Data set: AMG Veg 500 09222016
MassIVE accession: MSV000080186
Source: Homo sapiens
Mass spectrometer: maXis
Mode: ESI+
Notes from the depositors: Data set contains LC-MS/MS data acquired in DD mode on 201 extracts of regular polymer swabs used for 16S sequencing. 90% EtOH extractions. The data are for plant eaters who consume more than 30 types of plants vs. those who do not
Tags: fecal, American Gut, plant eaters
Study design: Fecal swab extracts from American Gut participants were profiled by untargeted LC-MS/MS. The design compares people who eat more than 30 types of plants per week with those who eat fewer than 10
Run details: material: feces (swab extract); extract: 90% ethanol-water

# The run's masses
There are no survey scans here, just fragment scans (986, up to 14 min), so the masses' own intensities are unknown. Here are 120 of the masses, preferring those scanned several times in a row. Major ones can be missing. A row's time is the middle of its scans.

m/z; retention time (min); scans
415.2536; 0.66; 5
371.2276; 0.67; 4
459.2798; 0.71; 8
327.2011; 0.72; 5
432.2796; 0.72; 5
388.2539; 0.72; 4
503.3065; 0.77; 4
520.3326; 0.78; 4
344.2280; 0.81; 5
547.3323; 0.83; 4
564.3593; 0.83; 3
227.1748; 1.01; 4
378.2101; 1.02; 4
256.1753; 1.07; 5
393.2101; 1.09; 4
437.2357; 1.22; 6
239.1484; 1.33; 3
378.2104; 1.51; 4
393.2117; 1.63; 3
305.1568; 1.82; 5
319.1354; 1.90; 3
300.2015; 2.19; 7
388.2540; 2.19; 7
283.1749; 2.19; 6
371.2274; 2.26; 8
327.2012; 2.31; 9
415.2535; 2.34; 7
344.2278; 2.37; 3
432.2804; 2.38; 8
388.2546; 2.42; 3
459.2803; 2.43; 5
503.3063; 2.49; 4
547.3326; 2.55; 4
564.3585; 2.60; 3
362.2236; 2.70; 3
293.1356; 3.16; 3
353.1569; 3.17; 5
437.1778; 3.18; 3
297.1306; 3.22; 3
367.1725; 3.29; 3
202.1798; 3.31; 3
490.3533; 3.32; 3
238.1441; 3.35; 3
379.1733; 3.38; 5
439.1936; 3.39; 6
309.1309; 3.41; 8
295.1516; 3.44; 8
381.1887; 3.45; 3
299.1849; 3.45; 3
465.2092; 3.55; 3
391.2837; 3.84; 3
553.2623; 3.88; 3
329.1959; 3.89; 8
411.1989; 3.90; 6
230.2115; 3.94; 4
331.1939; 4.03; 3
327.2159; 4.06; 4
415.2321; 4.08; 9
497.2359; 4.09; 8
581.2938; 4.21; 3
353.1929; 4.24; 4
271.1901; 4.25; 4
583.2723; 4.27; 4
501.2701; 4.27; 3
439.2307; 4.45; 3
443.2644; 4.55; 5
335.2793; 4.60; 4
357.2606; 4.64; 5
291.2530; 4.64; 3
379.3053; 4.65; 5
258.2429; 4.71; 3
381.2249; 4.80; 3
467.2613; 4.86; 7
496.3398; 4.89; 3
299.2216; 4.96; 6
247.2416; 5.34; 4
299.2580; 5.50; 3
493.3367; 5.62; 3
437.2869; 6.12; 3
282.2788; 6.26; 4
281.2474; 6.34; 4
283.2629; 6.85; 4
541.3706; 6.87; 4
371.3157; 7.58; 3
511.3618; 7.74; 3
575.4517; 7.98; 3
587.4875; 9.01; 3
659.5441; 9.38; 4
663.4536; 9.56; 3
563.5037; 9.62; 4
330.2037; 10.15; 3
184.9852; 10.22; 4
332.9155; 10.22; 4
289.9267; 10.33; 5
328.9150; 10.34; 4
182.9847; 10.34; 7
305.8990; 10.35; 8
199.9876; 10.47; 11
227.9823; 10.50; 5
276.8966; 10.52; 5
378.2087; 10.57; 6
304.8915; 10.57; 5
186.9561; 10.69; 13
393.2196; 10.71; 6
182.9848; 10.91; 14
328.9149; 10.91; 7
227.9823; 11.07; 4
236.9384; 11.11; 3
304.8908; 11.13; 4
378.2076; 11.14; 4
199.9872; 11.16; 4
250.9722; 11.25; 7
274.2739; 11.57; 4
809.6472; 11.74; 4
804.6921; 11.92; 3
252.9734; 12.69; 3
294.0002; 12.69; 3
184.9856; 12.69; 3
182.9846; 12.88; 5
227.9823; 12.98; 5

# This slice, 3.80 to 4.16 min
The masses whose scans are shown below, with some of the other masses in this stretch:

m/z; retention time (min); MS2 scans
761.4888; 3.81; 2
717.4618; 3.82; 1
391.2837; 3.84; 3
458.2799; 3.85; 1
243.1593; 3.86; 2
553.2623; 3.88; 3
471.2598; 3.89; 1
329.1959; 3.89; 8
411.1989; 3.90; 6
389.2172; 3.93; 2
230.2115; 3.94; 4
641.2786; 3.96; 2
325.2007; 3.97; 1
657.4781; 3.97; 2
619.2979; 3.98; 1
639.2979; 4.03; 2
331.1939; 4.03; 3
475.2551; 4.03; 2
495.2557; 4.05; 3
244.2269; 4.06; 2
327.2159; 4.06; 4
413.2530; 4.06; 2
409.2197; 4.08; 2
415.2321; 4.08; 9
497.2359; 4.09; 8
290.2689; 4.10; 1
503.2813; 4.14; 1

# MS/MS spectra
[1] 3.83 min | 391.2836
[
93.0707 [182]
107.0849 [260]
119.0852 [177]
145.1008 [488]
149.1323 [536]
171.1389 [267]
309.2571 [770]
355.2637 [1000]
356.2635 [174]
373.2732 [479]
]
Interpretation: [M+H]+ of C24H38O4; best candidate, uncertain: 12-Ketolithocholic acid, CC(CCC(=O)O)C1CCC2C3CCC4CC(O)CCC4(C)C3CC(=O)C12C. (p = 0.63). Class: Steroids and steroid derivatives.
Structure candidates for C24H38O4 [M+H]+, most likely first: 12-Ketolithocholic acid, CC(CCC(=O)O)C1CCC2C3CCC4CC(O)CCC4(C)C3CC(=O)C12C 0.63; 3beta-Hydroxy-11-oxo-5beta-cholan-24-oic Acid, CC(CCC(=O)O)C1CCC2C3CCC4CC(O)CCC4(C)C3C(=O)CC12C 0.04; 7beta-Hydroxy-12-oxo-5beta-cholan-24-oic Acid, CC(CCC(=O)O)C1CCC2C3C(O)CC4CCCCC4(C)C3CC(=O)C12C 0.04; 3a,7k-chenodeoxy-cholic-acid, CC(CCC(=O)O)C1CCC2C3C(=O)CC4CC(O)CCC4(C)C3CCC12C 0.03; none of these 0.26
Peak assignments: 107.0849 C8H11+; 119.0852 C9H11+; 145.1008 C11H13+; 149.1323 C11H17+; 309.2571 C23H33+; 373.2732 C24H37O3+ loss of H2O

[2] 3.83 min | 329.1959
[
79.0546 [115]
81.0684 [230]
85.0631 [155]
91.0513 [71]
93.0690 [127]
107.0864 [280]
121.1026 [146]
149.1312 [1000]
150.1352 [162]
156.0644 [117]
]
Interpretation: Likely formula C17H28O6 ([M+H]+, ion C17H29O6+). A better scan would help confirm this. (p = 0.88).
Peak assignments: 79.0546 C6H7+; 93.0690 C7H9+; 149.1312 C11H17+

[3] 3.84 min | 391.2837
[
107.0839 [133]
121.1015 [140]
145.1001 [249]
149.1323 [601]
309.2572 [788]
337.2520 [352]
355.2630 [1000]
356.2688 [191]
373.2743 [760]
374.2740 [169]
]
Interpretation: [M+H]+ of C24H38O4; best candidate, uncertain: 12-Ketolithocholic acid, CC(CCC(=O)O)C1CCC2C3CCC4CC(O)CCC4(C)C3CC(=O)C12C. (p = 0.58). Class: Steroids and steroid derivatives.
Structure candidates for C24H38O4 [M+H]+, most likely first: 12-Ketolithocholic acid, CC(CCC(=O)O)C1CCC2C3CCC4CC(O)CCC4(C)C3CC(=O)C12C 0.58; CC(CCC(=O)O)C1CCC2C3CCC4CCCCC4(C)C3C(=O)C(O)C12C 0.07; 3beta-Hydroxy-11-oxo-5beta-cholan-24-oic Acid, CC(CCC(=O)O)C1CCC2C3CCC4CC(O)CCC4(C)C3C(=O)CC12C 0.04; 3a,7k-chenodeoxy-cholic-acid, CC(CCC(=O)O)C1CCC2C3C(=O)CC4CC(O)CCC4(C)C3CCC12C 0.04; 7beta-Hydroxy-12-oxo-5beta-cholan-24-oic Acid, CC(CCC(=O)O)C1CCC2C3C(O)CC4CCCCC4(C)C3CC(=O)C12C 0.04; none of these 0.23
Peak assignments: 121.1015 C9H13+; 145.1001 C11H13+; 149.1323 C11H17+; 309.2572 C23H33+; 337.2520 C24H33O+ loss of 3 H2O; 355.2630 C24H35O2+ loss of 2 H2O

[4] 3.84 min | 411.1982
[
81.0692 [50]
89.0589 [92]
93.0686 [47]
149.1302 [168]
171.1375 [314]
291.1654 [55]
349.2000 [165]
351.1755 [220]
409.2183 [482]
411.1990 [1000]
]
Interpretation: Likely formula C19H32O8 ([M+Na]+, ion C19H32NaO8+). (p = 0.86).
Peak assignments: 81.0692 C6H9+; 89.0589 C4H9O2+; 93.0686 C7H9+; 171.1375 C10H19O2+; 351.1755 C17H28NaO6+ loss of C2H4O2; 411.1990 precursor

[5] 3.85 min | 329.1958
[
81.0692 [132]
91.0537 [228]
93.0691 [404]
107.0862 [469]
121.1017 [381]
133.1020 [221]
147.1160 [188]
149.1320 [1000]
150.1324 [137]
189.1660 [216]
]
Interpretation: Likely formula C17H28O6 ([M+H]+, ion C17H29O6+). (p = 0.84). Class: Carboxylic acids and derivatives. A better scan would help confirm this.
Peak assignments: 81.0692 C6H9+; 91.0537 C7H7+; 93.0691 C7H9+; 147.1160 C11H15+; 149.1320 C11H17+

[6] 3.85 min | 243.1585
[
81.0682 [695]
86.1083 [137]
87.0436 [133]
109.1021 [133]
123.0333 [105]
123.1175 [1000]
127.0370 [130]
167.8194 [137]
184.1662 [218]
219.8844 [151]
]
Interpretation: Composition C13H23O4+; not identified further. A better scan would help confirm this.

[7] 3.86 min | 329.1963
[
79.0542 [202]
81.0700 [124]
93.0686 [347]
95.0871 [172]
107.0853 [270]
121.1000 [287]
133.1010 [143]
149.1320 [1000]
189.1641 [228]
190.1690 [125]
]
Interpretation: Likely formula C17H28O6 ([M+H]+, ion C17H29O6+). (p = 0.84). Class: Carboxylic acids and derivatives. A better scan would help confirm this.
Peak assignments: 79.0542 C6H7+; 81.0700 C6H9+; 93.0686 C7H9+; 107.0853 C8H11+; 121.1000 C9H13+; 133.1010 C10H13+; 149.1320 C11H17+

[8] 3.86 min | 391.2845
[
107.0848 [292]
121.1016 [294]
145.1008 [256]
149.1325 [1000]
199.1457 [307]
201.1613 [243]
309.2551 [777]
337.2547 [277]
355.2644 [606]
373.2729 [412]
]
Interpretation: Likely formula C24H38O4 ([M+H]+, ion C24H39O4+).

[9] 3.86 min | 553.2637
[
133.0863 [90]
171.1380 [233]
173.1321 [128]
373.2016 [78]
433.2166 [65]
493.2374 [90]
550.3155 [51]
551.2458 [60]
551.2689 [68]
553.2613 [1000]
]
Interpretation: Best ion formula, uncertain: C26H42NaO11+. A better scan would help confirm this. (p = 0.81).
Peak assignments: 171.1380 C10H19O2+; 173.1321 C13H17+; 433.2166 C22H34NaO7+; 493.2374 C24H38NaO9+ loss of C2H4O2; 553.2613 precursor

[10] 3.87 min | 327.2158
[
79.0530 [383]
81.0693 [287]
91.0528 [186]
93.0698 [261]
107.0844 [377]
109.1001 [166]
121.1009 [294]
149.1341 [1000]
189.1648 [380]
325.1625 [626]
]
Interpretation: Likely formula C18H30O5 ([M+H]+, ion C18H31O5+). A better scan would help confirm this. (p = 0.83).
Peak assignments: 79.0530 C6H7+; 81.0693 C6H9+; 91.0528 C7H7+; 93.0698 C7H9+; 107.0844 C8H11+; 109.1001 C8H13+; 121.1009 C9H13+

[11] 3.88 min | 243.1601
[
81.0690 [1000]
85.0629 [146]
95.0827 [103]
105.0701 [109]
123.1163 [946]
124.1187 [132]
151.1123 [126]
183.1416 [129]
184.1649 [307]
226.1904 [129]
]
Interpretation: Small ions: 123.1163 C9H15+, 81.0690 C6H9+. No confident formula. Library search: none.

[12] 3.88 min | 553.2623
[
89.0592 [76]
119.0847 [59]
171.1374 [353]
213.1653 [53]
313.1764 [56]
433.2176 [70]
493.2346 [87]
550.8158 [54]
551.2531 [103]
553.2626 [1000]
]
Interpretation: Small ions: 171.1374 C10H19O2+, 119.0847 C9H11+, 89.0592 C4H9O2+. No confident formula. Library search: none.

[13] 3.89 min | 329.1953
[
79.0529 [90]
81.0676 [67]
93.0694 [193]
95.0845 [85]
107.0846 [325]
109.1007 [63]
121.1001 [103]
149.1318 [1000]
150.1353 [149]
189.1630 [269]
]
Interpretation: Likely formula C17H28O6 ([M+H]+, ion C17H29O6+). (p = 0.87). Class: Carboxylic acids and derivatives.
Peak assignments: 79.0529 C6H7+; 93.0694 C7H9+; 95.0845 C7H11+; 107.0846 C8H11+; 109.1007 C8H13+; 121.1001 C9H13+; 149.1318 C11H17+; 189.1630 C14H21+

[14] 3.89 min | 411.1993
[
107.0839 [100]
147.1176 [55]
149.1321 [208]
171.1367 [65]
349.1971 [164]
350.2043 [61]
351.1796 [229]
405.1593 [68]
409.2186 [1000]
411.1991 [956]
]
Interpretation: Likely formula C19H32O8 ([M+Na]+, ion C19H32NaO8+).

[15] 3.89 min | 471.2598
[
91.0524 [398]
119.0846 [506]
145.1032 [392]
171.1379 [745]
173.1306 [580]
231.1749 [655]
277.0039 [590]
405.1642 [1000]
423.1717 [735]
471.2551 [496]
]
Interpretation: Small ions: 173.1306 C13H17+, 171.1379 C10H19O2+, 119.0846 C9H11+. No confident formula. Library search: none.

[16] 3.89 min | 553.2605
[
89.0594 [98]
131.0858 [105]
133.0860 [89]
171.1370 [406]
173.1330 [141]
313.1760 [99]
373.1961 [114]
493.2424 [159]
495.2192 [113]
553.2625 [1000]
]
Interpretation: Mass differences fit C6H12O6 to 373.1961. Small ions: 133.0860 C6H13O3+, 89.0594 C4H9O2+. No confident formula. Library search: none.

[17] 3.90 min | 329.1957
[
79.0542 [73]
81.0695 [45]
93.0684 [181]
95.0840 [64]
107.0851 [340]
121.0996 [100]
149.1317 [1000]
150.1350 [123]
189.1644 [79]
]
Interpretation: Likely formula C17H28O6 ([M+H]+, ion C17H29O6+). (p = 0.89). Class: Carboxylic acids and derivatives.
Peak assignments: 79.0542 C6H7+; 81.0695 C6H9+; 93.0684 C7H9+; 95.0840 C7H11+; 107.0851 C8H11+; 121.0996 C9H13+; 149.1317 C11H17+

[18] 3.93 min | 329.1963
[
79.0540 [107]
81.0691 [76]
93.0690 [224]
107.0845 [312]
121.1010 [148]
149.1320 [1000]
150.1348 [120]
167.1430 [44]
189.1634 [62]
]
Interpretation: Likely formula C17H28O6 ([M+H]+, ion C17H29O6+). (p = 0.90). Class: Carboxylic acids and derivatives.
Peak assignments: 79.0540 C6H7+; 81.0691 C6H9+; 93.0690 C7H9+; 107.0845 C8H11+; 121.1010 C9H13+; 149.1320 C11H17+; 167.1430 C11H19O+; 189.1634 C14H21+

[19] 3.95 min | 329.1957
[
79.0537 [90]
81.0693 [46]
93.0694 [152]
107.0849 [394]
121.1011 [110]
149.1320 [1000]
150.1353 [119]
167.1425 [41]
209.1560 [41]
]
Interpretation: Likely formula C17H28O6 ([M+H]+, ion C17H29O6+). (p = 0.90). Class: Carboxylic acids and derivatives.
Peak assignments: 79.0537 C6H7+; 81.0693 C6H9+; 93.0694 C7H9+; 107.0849 C8H11+; 121.1011 C9H13+; 149.1320 C11H17+; 167.1425 C11H19O+

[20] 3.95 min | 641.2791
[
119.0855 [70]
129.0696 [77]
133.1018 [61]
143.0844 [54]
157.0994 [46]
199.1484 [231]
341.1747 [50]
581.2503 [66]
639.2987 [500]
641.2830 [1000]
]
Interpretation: Small ions: 143.0844 C11H11+, 129.0696 C10H9+, 119.0855 C9H11+. No confident formula. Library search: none.

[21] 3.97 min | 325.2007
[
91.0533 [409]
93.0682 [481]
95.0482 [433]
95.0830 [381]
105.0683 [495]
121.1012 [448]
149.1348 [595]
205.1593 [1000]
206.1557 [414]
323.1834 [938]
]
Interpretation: Best ion formula, uncertain: C18H29O5+.

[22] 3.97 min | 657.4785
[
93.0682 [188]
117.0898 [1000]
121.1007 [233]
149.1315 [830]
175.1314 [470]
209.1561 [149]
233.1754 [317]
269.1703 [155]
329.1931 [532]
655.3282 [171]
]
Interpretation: Likely PPG (11), CC(O)COC(C)COC(C)COC(C)COC(C)COC(C)COC(C)COC(C)COC(C)COC(C)COC(C)CO (C33H68O12, [M+H]+). A better scan would help confirm this. (p = 0.78).
Structure candidates for C33H68O12 [M+H]+, most likely first: PPG (11), CC(O)COC(C)COC(C)COC(C)COC(C)COC(C)COC(C)COC(C)COC(C)COC(C)COC(C)CO 0.78; none of these 0.22
Peak assignments: 117.0898 C6H13O2+; 121.1007 C9H13+; 149.1315 C11H17+; 175.1314 C9H19O3+; 329.1931 C17H29O6+

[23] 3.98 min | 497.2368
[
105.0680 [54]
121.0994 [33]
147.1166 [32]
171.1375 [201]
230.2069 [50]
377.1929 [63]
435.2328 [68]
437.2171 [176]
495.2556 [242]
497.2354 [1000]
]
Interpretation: Small ions: 171.1375 C10H19O2+, 147.1166 C11H15+. No confident formula. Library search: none.

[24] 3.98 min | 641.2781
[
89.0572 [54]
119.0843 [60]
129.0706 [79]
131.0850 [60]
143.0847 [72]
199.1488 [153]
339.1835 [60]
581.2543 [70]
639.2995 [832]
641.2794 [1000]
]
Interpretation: Small ions: 143.0847 C11H11+, 131.0850 C10H11+, 119.0843 C9H11+. No confident formula. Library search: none.

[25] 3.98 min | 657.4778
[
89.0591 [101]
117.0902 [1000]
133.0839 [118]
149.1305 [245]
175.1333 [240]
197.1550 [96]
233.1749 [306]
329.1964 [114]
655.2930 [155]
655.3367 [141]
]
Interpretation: Likely PPG (11), CC(O)COC(C)COC(C)COC(C)COC(C)COC(C)COC(C)COC(C)COC(C)COC(C)COC(C)CO (C33H68O12, [M+H]+).

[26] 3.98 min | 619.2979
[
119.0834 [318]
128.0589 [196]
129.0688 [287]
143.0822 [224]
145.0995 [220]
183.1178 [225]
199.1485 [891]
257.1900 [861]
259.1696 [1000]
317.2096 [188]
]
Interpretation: Small ions: 145.0995 C11H13+, 129.0688 C10H9+. No confident formula. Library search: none.

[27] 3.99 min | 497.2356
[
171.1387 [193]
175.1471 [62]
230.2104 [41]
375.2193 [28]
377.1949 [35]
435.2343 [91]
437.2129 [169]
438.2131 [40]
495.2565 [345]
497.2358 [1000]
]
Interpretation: Mass differences fit C2H4O2 to 437.2129. No confident formula. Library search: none.

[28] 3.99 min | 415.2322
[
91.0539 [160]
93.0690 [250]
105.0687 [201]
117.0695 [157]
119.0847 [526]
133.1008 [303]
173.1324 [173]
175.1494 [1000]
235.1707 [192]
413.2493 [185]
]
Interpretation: Likely formula C21H34O8 ([M+H]+, ion C21H35O8+). (p = 0.83).
Peak assignments: 91.0539 C7H7+; 93.0690 C7H9+; 105.0687 C8H9+; 117.0695 C9H9+; 119.0847 C9H11+; 133.1008 C10H13+; 173.1324 C13H17+

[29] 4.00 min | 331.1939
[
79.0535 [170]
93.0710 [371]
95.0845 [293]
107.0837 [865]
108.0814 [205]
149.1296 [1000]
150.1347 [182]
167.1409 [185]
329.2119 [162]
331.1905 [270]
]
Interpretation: Small ions: 95.0845 C7H11+, 79.0535 C6H7+. No confident formula. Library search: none.

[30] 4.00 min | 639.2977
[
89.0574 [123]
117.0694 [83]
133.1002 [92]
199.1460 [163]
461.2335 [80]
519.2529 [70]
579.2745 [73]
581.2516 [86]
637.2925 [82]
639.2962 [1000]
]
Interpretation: Best ion formula, uncertain: C30H48NaO13+. (p = 0.83).
Peak assignments: 117.0694 C9H9+; 133.1002 C10H13+; 199.1460 C15H19+; 519.2529 C26H40NaO9+; 579.2745 C28H44NaO11+ loss of C2H4O2; 581.2516 C27H42NaO12+ loss of C3H6O

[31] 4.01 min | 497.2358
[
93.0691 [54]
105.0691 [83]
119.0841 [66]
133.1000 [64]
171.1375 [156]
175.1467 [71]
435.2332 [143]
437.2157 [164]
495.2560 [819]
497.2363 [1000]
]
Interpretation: Small ions: 171.1375 C10H19O2+, 133.1000 C10H13+, 119.0841 C9H11+, 105.0691 C8H9+, 93.0691 C7H9+. No confident formula. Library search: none.

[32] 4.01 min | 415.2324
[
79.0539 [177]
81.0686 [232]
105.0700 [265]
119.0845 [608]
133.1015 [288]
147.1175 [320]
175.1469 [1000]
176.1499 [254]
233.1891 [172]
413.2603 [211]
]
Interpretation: Likely formula C21H34O8 ([M+H]+, ion C21H35O8+). (p = 0.86).
Structure candidates for C21H34O8 [M+H]+, most likely first: CC(=O)OC(C)C=CC1=C(C)CC(OC2OC(CO)C(O)C(O)C2O)CC1(C)C (in silico) 0.11; none of these 0.89
Peak assignments: 79.0539 C6H7+; 81.0686 C6H9+; 105.0700 C8H9+; 119.0845 C9H11+; 175.1469 C13H19+; 233.1891 C16H25O+

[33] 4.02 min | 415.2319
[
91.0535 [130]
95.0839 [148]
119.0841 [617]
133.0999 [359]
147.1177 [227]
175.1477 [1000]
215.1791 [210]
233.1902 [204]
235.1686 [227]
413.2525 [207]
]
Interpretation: Likely formula C21H34O8 ([M+H]+, ion C21H35O8+). (p = 0.86).
Structure candidates for C21H34O8 [M+H]+, most likely first: CC(=O)OC(C)C=CC1=C(C)CC(OC2OC(CO)C(O)C(O)C2O)CC1(C)C (in silico) 0.11; none of these 0.89
Peak assignments: 91.0535 C7H7+; 119.0841 C9H11+; 133.0999 C10H13+; 175.1477 C13H19+; 215.1791 C16H23+; 235.1686 C15H23O2+

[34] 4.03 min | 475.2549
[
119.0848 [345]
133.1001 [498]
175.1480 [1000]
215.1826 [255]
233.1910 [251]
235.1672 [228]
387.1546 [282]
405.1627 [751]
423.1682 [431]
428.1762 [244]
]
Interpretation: Small ions: 133.1001 C10H13+, 119.0848 C9H11+. No confident formula. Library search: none.

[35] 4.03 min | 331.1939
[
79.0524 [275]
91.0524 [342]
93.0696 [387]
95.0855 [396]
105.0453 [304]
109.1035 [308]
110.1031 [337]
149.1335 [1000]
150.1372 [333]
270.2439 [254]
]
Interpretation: Small ions: 95.0855 C7H11+, 93.0696 C7H9+. No confident formula. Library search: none.

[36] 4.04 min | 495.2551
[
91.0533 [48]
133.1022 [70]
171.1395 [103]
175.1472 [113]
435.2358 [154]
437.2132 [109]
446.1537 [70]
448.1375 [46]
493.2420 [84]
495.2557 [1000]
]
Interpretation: Best ion formula, uncertain: C24H40NaO9+. A better scan would help confirm this. (p = 0.81).
Peak assignments: 91.0533 C7H7+; 175.1472 C13H19+; 435.2358 C24H35O7+; 495.2557 precursor

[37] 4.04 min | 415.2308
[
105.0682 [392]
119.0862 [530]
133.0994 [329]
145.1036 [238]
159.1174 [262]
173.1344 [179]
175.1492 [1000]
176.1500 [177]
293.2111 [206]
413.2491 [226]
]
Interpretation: Best ion formula, uncertain: C21H35O8+. A better scan would help confirm this.

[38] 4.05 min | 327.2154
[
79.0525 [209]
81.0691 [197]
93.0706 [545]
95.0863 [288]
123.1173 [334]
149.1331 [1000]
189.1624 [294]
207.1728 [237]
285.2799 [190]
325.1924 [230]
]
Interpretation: Composition C18H31O5+; not identified further. A better scan would help confirm this.

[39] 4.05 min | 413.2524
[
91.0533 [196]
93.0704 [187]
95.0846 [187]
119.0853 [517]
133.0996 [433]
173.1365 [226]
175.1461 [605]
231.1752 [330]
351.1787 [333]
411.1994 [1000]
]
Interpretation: Small ions: 133.0996 C10H13+, 119.0853 C9H11+, 95.0846 C7H11+, 91.0533 C7H7+. No confident formula. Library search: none.

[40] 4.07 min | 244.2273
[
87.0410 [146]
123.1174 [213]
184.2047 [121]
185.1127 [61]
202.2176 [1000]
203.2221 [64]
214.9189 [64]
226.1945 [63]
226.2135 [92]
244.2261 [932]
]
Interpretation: Best ion formula, uncertain: C14H30NO2+. A better scan would help confirm this.

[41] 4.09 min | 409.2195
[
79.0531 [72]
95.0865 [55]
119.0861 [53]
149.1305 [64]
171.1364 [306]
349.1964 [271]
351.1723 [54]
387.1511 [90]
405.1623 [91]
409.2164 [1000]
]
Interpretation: Best ion formula, uncertain: C20H34NaO7+.

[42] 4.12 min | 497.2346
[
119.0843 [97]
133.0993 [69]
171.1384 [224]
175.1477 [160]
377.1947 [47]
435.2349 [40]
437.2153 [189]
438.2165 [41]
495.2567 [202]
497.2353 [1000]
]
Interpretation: Best ion formula, uncertain: C23H38NaO10+. This ion alone may not settle the call.

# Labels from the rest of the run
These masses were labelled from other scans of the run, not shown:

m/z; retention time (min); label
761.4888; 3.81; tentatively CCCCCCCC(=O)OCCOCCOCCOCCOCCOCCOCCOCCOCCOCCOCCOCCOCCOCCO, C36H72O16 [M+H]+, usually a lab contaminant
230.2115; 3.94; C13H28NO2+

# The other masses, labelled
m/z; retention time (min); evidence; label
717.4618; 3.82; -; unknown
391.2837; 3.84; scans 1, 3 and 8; tentatively 12-Ketolithocholic acid, C24H38O4 [M+H]+
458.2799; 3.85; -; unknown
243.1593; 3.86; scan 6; probably C13H23O4+
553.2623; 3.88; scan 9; tentatively C26H42NaO11+
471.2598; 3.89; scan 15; unknown
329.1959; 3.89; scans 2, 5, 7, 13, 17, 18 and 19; probably C17H28O6 [M+H]+
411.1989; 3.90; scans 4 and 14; probably C19H32O8 [M+Na]+
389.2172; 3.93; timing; probably [M+H]+ of the molecule that gives 411.1989 (C19H32O8)
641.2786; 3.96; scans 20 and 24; unknown
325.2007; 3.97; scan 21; tentatively C18H29O5+
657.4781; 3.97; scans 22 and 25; likely PPG (11), C33H68O12 [M+H]+, usually a lab contaminant
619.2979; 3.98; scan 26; unknown
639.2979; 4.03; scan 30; tentatively C30H48NaO13+
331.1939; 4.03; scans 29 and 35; unknown
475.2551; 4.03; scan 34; unknown
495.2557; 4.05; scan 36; tentatively C24H40NaO9+
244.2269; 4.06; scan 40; tentatively C14H30NO2+
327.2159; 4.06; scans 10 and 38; probably C18H30O5 [M+H]+
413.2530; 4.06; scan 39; unknown
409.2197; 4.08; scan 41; tentatively C20H34NaO7+
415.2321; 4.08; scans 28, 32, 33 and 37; probably C21H34O8 [M+H]+
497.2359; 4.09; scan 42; tentatively C23H38NaO10+
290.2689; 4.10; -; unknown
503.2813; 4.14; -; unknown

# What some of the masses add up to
- At 3.90 min, 2 masses probably come from one molecule, C19H32O8: 411.1989 [M+Na]+ and 389.2172 [M+H]+.